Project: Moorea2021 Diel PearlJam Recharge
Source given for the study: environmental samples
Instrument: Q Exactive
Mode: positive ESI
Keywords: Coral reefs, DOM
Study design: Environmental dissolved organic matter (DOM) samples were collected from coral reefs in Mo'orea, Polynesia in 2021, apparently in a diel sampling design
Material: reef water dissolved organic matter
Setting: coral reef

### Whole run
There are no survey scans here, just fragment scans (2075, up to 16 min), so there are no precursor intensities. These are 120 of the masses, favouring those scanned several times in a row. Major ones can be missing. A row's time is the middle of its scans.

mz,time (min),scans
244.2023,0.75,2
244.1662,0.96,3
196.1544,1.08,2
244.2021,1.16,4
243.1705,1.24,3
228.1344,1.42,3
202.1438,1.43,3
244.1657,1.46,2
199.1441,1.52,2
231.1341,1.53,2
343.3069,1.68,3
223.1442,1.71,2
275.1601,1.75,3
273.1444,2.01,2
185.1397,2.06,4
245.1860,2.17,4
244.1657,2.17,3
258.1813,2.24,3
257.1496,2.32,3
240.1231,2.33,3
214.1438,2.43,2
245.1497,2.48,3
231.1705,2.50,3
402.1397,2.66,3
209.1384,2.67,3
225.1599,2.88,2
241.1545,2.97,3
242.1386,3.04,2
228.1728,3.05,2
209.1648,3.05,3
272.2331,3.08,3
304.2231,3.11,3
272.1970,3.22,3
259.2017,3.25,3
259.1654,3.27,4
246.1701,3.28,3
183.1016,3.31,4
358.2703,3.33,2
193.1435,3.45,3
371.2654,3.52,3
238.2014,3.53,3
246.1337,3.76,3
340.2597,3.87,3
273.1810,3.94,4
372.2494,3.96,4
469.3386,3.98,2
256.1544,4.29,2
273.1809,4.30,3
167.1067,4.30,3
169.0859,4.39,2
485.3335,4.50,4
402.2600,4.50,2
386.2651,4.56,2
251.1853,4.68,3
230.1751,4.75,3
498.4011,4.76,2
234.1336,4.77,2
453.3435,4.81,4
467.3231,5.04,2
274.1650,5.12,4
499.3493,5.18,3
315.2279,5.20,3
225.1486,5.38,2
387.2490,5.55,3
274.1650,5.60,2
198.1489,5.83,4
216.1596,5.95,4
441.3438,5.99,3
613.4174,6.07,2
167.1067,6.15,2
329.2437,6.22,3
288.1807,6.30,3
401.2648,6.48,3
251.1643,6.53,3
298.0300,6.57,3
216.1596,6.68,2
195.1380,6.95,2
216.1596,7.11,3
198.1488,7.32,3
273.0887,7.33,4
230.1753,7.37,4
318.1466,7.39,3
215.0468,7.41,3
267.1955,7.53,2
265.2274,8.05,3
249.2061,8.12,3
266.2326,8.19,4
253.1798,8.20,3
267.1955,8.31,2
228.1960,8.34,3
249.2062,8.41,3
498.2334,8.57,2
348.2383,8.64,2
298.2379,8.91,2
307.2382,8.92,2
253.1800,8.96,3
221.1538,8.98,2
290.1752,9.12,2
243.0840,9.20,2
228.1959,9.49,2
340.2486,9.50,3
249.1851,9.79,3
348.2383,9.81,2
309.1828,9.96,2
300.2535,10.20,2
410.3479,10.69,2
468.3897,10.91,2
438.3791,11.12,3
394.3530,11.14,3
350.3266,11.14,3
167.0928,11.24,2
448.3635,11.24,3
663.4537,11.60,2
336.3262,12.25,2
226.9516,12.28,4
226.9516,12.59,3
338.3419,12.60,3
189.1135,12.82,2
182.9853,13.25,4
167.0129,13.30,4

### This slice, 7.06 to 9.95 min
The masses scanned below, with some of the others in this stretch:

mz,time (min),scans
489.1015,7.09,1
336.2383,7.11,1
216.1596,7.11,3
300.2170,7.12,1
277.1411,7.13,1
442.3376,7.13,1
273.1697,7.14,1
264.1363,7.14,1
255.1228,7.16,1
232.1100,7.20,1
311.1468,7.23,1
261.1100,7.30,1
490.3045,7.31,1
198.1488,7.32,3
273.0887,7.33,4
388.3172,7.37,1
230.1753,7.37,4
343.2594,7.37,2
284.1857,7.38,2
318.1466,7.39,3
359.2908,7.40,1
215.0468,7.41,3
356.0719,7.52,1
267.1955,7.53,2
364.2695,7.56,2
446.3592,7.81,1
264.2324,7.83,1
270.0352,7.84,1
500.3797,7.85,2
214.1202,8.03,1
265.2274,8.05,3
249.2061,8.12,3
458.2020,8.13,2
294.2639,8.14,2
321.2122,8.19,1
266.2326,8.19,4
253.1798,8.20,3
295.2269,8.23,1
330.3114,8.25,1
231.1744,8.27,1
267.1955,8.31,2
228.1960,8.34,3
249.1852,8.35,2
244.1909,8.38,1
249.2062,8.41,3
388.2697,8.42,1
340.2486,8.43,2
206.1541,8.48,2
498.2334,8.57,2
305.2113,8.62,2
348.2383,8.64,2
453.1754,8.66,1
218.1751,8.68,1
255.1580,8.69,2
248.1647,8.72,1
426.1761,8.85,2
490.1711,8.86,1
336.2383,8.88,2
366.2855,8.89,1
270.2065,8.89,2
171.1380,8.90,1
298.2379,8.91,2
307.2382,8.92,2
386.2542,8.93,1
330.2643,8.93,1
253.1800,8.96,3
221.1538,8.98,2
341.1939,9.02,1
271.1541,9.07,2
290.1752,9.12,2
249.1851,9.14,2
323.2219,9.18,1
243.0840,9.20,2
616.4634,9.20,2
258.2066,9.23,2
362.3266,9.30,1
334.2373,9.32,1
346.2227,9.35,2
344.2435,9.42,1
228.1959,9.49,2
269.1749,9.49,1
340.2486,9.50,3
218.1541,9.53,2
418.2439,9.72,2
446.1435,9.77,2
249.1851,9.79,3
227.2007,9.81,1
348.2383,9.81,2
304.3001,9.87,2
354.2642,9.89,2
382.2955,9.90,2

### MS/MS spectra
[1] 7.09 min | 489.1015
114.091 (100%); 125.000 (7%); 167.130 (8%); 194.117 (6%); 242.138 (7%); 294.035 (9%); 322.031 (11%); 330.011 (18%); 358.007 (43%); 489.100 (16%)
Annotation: Fragments with one fitting formula: 114.091 C6H12NO+. No formula scored well. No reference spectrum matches.

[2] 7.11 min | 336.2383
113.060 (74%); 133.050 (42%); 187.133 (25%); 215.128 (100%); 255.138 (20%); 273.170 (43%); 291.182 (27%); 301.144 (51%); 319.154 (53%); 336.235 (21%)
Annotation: Best ion formula, uncertain: C16H34NO6+. A better scan would help confirm this. Much of the strong signal is not assigned to this ion.

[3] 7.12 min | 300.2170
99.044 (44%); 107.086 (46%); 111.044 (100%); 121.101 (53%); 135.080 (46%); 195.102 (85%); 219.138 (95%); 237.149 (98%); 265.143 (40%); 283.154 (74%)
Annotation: Likely formula C16H26O4 ([M+NH4]+, ion C16H30NO4+). (p = 0.84).
Peak formulas, by exact mass:
- 99.044 = C5H7O2+
- 107.086 = C8H11+
- 111.044 = C6H7O2+
- 121.101 = C9H13+
- 135.080 = C9H11O+
- 219.138 = C14H19O2+
- 237.149 = C14H21O3+

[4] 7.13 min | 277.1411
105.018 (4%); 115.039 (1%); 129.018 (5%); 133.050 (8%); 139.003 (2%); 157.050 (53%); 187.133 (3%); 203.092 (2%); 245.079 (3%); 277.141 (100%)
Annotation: Best ion formula, uncertain: C14H22NaO4+. This ion alone may not settle the call. (p = 0.72).
Peak formulas, by exact mass:
- 105.018 = C3H5O4+
- 129.018 = C5H5O4+
- 133.050 = C5H9O4+
- 157.050 = C7H9O4+
- 187.133 = C10H19O3+ (C4H3NaO lost)
- 277.141 = C14H22NaO4+ precursor

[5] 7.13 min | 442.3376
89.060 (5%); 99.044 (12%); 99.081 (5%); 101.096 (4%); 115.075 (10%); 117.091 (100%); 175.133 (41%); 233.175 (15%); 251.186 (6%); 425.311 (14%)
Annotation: [M+NH4]+ of C21H44O8, probably PPG (7), CC(O)COC(C)COC(C)COC(C)COC(C)COC(C)COC(C)CO. (p = 0.75).
Ranked candidates for C21H44O8 [M+NH4]+:
- 75% PPG (7), CC(O)COC(C)COC(C)COC(C)COC(C)COC(C)COC(C)CO
- 4% CC(O)COCC(C)OCC(C)OCC(C)OCC(C)OCC(C)OCC(C)O
- 21% none of these
Peak formulas, by exact mass:
- 89.060 = C4H9O2+
- 99.044 = C5H7O2+
- 99.081 = C6H11O+
- 115.075 = C6H11O2+
- 117.091 = C6H13O2+
- 175.133 = C9H19O3+
- 233.175 = C12H25O4+
- 251.186 = C12H27O5+
- 425.311 = C21H45O8+ (NH3 lost)

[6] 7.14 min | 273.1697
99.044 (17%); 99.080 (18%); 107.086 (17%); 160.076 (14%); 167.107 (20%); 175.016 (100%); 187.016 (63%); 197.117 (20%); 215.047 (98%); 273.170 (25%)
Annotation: Best ion formula, uncertain: C14H25O5+. This ion alone may not settle the call. Much of the strong signal is not assigned to this ion.

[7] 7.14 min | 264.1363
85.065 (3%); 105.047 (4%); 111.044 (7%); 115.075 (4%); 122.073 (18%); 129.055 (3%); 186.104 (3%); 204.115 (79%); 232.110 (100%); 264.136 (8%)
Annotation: Best ion formula, uncertain: C12H23ClNO3+. (p = 0.60).
Peak formulas, by exact mass:
- 105.047 = C5H10Cl+
- 111.044 = C6H7O2+
- 122.073 = C5H13ClN+
- 204.115 = C10H19ClNO+ (C2H4O2 lost)
- 232.110 = C11H19ClNO2+ (CH4O lost)
- 264.136 = C12H23ClNO3+ precursor

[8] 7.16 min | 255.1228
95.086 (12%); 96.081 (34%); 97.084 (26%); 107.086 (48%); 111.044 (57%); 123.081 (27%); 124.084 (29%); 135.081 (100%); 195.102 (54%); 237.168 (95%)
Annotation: Likely formula C13H18O5 ([M+H]+, ion C13H19O5+). (p = 0.84).
Peak formulas, by exact mass:
- 95.086 = C7H11+
- 107.086 = C8H11+
- 111.044 = C6H7O2+
- 123.081 = C8H11O+
- 135.081 = C9H11O+
- 195.102 = C11H15O3+ (C2H4O2 lost)

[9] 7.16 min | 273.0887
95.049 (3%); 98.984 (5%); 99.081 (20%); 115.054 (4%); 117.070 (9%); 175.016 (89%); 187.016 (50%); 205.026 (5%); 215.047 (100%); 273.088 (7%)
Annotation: Best ion formula, uncertain: C12H18O5P+. (p = 0.78).
Peak formulas, by exact mass:
- 98.984 = H4O4P+
- 99.081 = C6H11O+
- 117.070 = C9H9+
- 175.016 = C6H8O4P+ (C6H10O lost)
- 187.016 = C7H8O4P+ (C5H10O lost)
- 205.026 = C7H10O5P+ (C5H8 lost)
- 215.047 = C9H12O4P+ (C3H6O lost)
- 273.088 = C12H18O5P+ precursor

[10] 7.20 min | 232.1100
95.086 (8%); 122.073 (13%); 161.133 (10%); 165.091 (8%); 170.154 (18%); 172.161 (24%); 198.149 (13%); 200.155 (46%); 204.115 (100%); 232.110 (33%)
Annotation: Likely formula C11H20ClNO3 ([M+H-H2O]+, ion C11H19ClNO2+). A better scan would help confirm this. (p = 0.82).
Ranked candidates:
- 12% O=C(O)CCCCC(=O)NCCCCCCl as [M+H-H2O]+ (in silico)
- 4% 1-(5-chloropentyl)azepane-2,7-dione, O=C1CCCCC(=O)N1CCCCCCl as [M+H]+
- 84% none of these
Peak formulas, by exact mass:
- 95.086 = C7H11+
- 122.073 = C5H13ClN+
- 204.115 = C10H19ClNO+ (CO lost)
- 232.110 = C11H19ClNO2+ precursor

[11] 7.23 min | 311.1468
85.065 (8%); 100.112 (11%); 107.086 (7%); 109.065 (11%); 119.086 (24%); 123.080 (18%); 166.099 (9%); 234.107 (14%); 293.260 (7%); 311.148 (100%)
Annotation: Best ion formula, uncertain: C14H24NaO6+. This ion alone may not settle the call. (p = 0.86).
Peak formulas, by exact mass:
- 85.065 = C5H9O+
- 107.086 = C8H11+
- 109.065 = C7H9O+
- 119.086 = C9H11+
- 123.080 = C8H11O+
- 166.099 = C10H14O2+•
- 311.148 = C14H24NaO6+ precursor

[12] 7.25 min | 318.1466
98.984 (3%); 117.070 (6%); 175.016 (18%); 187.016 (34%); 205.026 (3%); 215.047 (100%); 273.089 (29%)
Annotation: Mass differences fit C2H7N to 273.089. Tentative formulas, best first: C14H25NO5P+ 0.76; C19H21NNaO2+ 0.10. If right, neutral C14H24NO5P, [M+H]+. Under C14H25NO5P+: fragments: 273.089 C12H18O5P+, 215.047 C9H12O4P+, 187.016 C7H8O4P+, 175.016 C6H8O4P+, 117.070 C9H9+. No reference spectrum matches.

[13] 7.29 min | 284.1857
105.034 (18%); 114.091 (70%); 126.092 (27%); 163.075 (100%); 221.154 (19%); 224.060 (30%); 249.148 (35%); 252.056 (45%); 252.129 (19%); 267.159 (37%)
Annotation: Composition C15H26NO4+; not identified further. (p = 0.97).
Peak formulas, by exact mass:
- 105.034 = C7H5O+
- 221.154 = C14H21O2+ (CH5NO2 lost)
- 249.148 = C15H21O3+ (H2O + NH3 lost)
- 267.159 = C15H23O4+ (NH3 lost)

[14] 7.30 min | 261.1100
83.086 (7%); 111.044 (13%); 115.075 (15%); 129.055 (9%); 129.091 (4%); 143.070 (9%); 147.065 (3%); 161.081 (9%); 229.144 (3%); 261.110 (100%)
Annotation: Likely formula C13H18O4 ([M+Na]+, ion C13H18NaO4+). (p = 0.86).
Peak formulas, by exact mass:
- 83.086 = C6H11+
- 111.044 = C6H7O2+
- 115.075 = C6H11O2+
- 129.055 = C6H9O3+
- 129.091 = C7H13O2+
- 143.070 = C7H11O3+
- 147.065 = C6H11O4+
- 161.081 = C7H13O4+
- 261.110 = C13H18NaO4+ precursor

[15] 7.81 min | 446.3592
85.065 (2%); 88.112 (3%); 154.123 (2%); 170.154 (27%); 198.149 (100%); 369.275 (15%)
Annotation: Tentative formulas, best first: C23H48N3O5+ 0.86. If right, neutral C23H47N3O5, [M+H]+. Under C23H48N3O5+: peaks explained: 369.275 C20H37N2O4+, 198.149 C11H20NO2+, 170.154 C10H20NO+. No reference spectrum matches.

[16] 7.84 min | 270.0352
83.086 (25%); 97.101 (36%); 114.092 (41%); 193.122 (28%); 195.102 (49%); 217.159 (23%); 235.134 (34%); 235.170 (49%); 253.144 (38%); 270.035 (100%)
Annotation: No formula scored well. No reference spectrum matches.

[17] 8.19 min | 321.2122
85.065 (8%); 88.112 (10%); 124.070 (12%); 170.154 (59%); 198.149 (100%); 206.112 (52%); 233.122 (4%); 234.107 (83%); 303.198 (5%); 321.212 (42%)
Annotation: Fragments with one fitting formula: 88.112 C5H14N+, 85.065 C5H9O+. No formula scored well. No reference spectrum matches.

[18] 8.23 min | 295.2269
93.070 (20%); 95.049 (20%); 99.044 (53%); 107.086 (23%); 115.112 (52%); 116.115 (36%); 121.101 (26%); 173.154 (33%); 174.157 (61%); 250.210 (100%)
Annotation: Composition C18H31O3+; not identified further. (p = 0.93).
Peak formulas, by exact mass:
- 93.070 = C7H9+
- 95.049 = C6H7O+
- 99.044 = C5H7O2+
- 107.086 = C8H11+
- 115.112 = C7H15O+
- 121.101 = C9H13+
- 173.154 = C10H21O2+

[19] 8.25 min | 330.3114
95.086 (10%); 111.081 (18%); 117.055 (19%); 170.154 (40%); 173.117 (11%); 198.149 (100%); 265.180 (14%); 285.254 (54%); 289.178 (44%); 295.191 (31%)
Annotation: Mass differences fit C2H7N to 285.254. Fragments with one fitting formula: 170.154 C10H20NO+, 117.055 C5H9O3+, 111.081 C7H11O+, 95.086 C7H11+. No formula scored well. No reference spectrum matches.

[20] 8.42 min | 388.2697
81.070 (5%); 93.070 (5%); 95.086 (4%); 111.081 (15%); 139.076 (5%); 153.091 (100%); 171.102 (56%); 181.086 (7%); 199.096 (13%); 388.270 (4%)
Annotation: Likely formula C20H34O6 ([M+NH4]+, ion C20H38NO6+). (p = 0.89).
Peak formulas, by exact mass:
- 81.070 = C6H9+
- 93.070 = C7H9+
- 95.086 = C7H11+
- 111.081 = C7H11O+
- 139.076 = C8H11O2+
- 153.091 = C9H13O2+
- 171.102 = C9H15O3+
- 181.086 = C10H13O3+
- 199.096 = C10H15O4+
- 388.270 = C20H38NO6+ precursor

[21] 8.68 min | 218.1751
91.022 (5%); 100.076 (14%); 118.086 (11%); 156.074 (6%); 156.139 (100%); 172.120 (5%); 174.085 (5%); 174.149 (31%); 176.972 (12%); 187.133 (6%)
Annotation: Likely formula C11H23NO3 ([M+H]+, ion C11H24NO3+). (p = 0.74).
Peak formulas, by exact mass:
- 100.076 = C5H10NO+
- 118.086 = C5H12NO2+
- 156.139 = C9H18NO+ (C2H6O2 lost)
- 174.149 = C9H20NO2+ (C2H4O lost)
- 187.133 = C10H19O3+ (CH5N lost)

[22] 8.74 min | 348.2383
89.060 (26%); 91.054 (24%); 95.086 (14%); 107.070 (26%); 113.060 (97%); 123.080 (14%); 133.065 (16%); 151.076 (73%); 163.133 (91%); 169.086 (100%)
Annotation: Best ion formula, uncertain: C17H34NO6+. (p = 0.51).
Peak formulas, by exact mass:
- 89.060 = C4H9O2+
- 91.054 = C7H7+
- 95.086 = C7H11+
- 107.070 = C4H11O3+
- 113.060 = C6H9O2+
- 123.080 = C8H11O+
- 133.065 = C9H9O+
- 151.076 = C9H11O2+
- 163.133 = C8H19O3+
- 169.086 = C9H13O3+

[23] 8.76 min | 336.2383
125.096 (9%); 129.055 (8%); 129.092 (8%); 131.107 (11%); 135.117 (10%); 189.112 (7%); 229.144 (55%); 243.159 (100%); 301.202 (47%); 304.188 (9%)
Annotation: Likely formula C16H30O6 ([M+NH4]+, ion C16H34NO6+). (p = 0.89).
Peak formulas, by exact mass:
- 125.096 = C8H13O+
- 129.055 = C6H9O3+
- 129.092 = C7H13O2+
- 131.107 = C7H15O2+
- 135.117 = C10H15+
- 189.112 = C9H17O4+
- 243.159 = C13H23O4+

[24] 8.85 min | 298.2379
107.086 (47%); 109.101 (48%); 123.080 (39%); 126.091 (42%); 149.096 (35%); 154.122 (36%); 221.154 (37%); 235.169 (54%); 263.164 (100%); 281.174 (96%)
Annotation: Best ion formula, uncertain: C17H32NO3+. (p = 0.65).
Peak formulas, by exact mass:
- 107.086 = C8H11+
- 109.101 = C8H13+
- 123.080 = C8H11O+
- 149.096 = C10H13O+
- 154.122 = C9H16NO+
- 221.154 = C14H21O2+
- 235.169 = C15H23O2+

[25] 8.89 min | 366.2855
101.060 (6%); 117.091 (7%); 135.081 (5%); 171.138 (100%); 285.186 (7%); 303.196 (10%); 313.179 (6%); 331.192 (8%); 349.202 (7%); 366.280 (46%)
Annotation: Likely formula C18H36O6 ([M+NH4]+, ion C18H40NO6+). (p = 0.74).
Ranked candidates for C18H36O6 [M+NH4]+:
- 37% CCCCC(CC)C(=O)OCCOCCOCCOCCOCC
- 18% 2-[2-[2-(2-ethoxyethoxy)ethoxy]ethoxy]ethyl octanoate, CCCCCCCC(=O)OCCOCCOCCOCCOCC
- 45% none of these
Peak formulas, by exact mass:
- 101.060 = C5H9O2+
- 117.091 = C6H13O2+
- 135.081 = C9H11O+
- 171.138 = C10H19O2+

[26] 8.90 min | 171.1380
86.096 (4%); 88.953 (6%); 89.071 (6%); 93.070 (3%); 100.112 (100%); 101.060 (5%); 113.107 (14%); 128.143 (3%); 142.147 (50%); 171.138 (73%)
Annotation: Likely formula C10H18O2 ([M+H]+, ion C10H19O2+). Much of the strong signal is not assigned to this ion.

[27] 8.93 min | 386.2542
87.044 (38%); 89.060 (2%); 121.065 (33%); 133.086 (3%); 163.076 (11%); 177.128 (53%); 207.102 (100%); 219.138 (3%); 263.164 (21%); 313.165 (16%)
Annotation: [M+NH4]+ of C20H32O6, probably Cc1cc(CCC(=O)OCCOCCOCCO)cc(C(C)(C)C)c1O. (p = 0.80).
Ranked candidates for C20H32O6 [M+NH4]+:
- 80% Cc1cc(CCC(=O)OCCOCCOCCO)cc(C(C)(C)C)c1O
- 20% none of these
Peak formulas, by exact mass:
- 87.044 = C4H7O2+
- 121.065 = C8H9O+
- 163.076 = C10H11O2+
- 177.128 = C12H17O+
- 207.102 = C12H15O3+
- 313.165 = C16H25O6+ (C4H11N lost)

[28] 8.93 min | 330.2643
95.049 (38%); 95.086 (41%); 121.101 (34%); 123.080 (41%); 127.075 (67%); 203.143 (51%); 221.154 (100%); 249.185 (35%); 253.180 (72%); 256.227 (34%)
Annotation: Best ion formula, uncertain: C18H36NO4+. (p = 0.75).
Peak formulas, by exact mass:
- 95.049 = C6H7O+
- 95.086 = C7H11+
- 121.101 = C9H13+
- 123.080 = C8H11O+
- 127.075 = C7H11O2+
- 249.185 = C16H25O2+
- 253.180 = C15H25O3+
- 256.227 = C15H30NO2+ (C3H6O2 lost)

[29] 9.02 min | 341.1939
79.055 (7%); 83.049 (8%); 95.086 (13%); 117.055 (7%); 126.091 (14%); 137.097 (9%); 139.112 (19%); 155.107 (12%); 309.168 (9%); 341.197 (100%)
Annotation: Mass differences fit CH4O to 309.168. Fragments with one fitting formula: 155.107 C9H15O2+, 139.112 C9H15O+, 137.097 C9H13O+, 126.091 C7H12NO+, 117.055 C5H9O3+, 95.086 C7H11+, 83.049 C5H7O+, 79.055 C6H7+. No formula scored well. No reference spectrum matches.

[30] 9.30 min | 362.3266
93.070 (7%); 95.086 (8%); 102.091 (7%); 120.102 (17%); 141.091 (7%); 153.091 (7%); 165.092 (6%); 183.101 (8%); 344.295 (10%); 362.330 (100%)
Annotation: Fragments with one fitting formula: 141.091 C8H13O2+, 120.102 C5H14NO2+, 102.091 C5H12NO+, 95.086 C7H11+, 93.070 C7H9+. No formula scored well. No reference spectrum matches.

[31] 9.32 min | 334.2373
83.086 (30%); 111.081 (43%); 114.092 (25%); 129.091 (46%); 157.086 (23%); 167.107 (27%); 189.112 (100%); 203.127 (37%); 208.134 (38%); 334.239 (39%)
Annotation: Composition C20H32NO3+; not identified further. (p = 0.99).
Peak formulas, by exact mass:
- 83.086 = C6H11+
- 111.081 = C7H11O+
- 114.092 = C6H12NO+
- 129.091 = C7H13O2+
- 157.086 = C8H13O3+
- 167.107 = C10H15O2+
- 208.134 = C12H18NO2+
- 334.239 = C20H32NO3+ precursor

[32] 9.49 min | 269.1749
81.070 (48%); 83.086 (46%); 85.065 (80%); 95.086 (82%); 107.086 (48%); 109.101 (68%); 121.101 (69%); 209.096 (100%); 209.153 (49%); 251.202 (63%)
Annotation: Composition C15H25O4+; not identified further. (p = 0.99).
Peak formulas, by exact mass:
- 81.070 = C6H9+
- 83.086 = C6H11+
- 85.065 = C5H9O+
- 95.086 = C7H11+
- 107.086 = C8H11+
- 109.101 = C8H13+
- 121.101 = C9H13+
- 209.153 = C13H21O2+ (C2H4O2 lost)

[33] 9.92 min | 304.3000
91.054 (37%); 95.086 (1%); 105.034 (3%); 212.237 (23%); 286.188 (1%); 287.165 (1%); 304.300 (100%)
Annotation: Benzododecinium, CCCCCCCCCCCC[N+](C)(C)Cc1ccccc1 or a close isomer (C21H38N, [M]+). (p = 0.97). Likely class: Benzene and substituted derivatives.
Peak formulas, by exact mass:
- 91.054 = C7H7+
- 212.237 = C14H30N+ (C7H8 lost)
- 304.300 = C21H38N+ precursor

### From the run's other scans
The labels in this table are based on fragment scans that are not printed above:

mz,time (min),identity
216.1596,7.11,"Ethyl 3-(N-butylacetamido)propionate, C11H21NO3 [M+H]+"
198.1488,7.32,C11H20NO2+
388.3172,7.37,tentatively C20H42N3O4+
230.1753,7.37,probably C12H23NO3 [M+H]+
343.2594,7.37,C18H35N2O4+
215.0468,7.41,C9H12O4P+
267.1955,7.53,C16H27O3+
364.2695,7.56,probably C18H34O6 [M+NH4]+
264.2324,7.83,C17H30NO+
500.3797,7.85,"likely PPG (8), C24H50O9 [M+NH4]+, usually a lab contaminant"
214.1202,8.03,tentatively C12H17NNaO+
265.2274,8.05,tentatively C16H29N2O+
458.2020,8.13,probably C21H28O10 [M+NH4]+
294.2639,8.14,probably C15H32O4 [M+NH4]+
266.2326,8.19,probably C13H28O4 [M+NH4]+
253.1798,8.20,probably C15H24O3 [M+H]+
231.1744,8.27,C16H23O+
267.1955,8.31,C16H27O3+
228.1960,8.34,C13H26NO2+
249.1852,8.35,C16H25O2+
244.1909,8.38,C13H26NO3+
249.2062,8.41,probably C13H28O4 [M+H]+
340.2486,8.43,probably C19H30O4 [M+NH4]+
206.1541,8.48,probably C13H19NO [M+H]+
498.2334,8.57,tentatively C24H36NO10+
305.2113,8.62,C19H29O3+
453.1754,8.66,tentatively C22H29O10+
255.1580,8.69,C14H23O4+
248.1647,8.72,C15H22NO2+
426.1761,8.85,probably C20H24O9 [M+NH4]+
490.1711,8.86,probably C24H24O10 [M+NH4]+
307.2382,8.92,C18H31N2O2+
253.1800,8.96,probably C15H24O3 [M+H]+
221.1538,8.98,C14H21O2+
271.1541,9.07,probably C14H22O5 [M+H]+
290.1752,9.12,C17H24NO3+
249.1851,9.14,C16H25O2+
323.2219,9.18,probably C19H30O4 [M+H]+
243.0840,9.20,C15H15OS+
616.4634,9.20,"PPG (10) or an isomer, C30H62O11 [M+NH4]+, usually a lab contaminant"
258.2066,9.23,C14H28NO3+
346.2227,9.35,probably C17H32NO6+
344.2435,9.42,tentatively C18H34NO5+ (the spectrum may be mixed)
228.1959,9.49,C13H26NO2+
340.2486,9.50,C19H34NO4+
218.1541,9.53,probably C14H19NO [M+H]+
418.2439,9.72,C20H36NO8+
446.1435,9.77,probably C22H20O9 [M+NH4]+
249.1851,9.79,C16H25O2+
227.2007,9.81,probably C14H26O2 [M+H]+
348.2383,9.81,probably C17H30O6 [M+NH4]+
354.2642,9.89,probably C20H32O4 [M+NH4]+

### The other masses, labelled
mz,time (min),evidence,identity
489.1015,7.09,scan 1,not assigned
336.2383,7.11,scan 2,tentatively C16H34NO6+ (the spectrum may be mixed)
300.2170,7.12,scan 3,probably C16H26O4 [M+NH4]+
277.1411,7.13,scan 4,tentatively C14H22NaO4+
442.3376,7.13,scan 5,"likely PPG (7), C21H44O8 [M+NH4]+, usually a lab contaminant"
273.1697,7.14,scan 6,tentatively C14H25O5+ (the spectrum may be mixed)
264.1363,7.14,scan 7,tentatively C12H23ClNO3+
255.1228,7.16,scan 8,probably C13H18O5 [M+H]+
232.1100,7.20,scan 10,probably C11H20ClNO3 [M+H-H2O]+
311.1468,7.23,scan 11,tentatively C14H24NaO6+
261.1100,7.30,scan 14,probably C13H18O4 [M+Na]+
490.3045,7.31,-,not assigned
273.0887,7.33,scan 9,tentatively C12H18O5P+
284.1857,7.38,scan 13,C15H26NO4+
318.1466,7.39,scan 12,not assigned
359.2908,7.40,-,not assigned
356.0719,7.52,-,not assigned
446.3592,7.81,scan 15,not assigned
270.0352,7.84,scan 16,not assigned
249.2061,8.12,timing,probably [M+H]+ of the molecule that gives 266.2326 (C13H28O4)
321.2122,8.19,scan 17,not assigned
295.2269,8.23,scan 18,C18H31O3+
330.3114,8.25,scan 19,not assigned
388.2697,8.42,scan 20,probably C20H34O6 [M+NH4]+
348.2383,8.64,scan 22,tentatively C17H34NO6+
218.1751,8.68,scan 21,probably C11H23NO3 [M+H]+
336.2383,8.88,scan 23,probably C16H30O6 [M+NH4]+
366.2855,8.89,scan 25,probably C18H36O6 [M+NH4]+
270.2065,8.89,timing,probably [M+NH4]+ of the molecule that gives 253.1800 (C15H24O3)
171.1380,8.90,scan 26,probably C10H18O2 [M+H]+ (the spectrum may be mixed)
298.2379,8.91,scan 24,tentatively C17H32NO3+
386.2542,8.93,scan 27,"likely Cc1cc(CCC(=O)OCCOCCOCCO)cc(C(C)(C)C)c1O, C20H32O6 [M+NH4]+, usually a lab contaminant"
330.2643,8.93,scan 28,tentatively C18H36NO4+
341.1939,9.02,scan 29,not assigned
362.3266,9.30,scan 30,not assigned
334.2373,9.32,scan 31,C20H32NO3+
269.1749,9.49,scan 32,C15H25O4+
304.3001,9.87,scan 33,"Benzododecinium or an isomer, C21H38N [M]+, usually a lab contaminant"
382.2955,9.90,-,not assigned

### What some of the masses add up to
- At 8.19 min, 2 masses probably come from one molecule, C13H28O4: 266.2326 [M+NH4]+ and 249.2061 [M+H]+.
- At 8.96 min, 2 masses probably come from one molecule, C15H24O3: 253.1800 [M+H]+ and 270.2065 [M+NH4]+.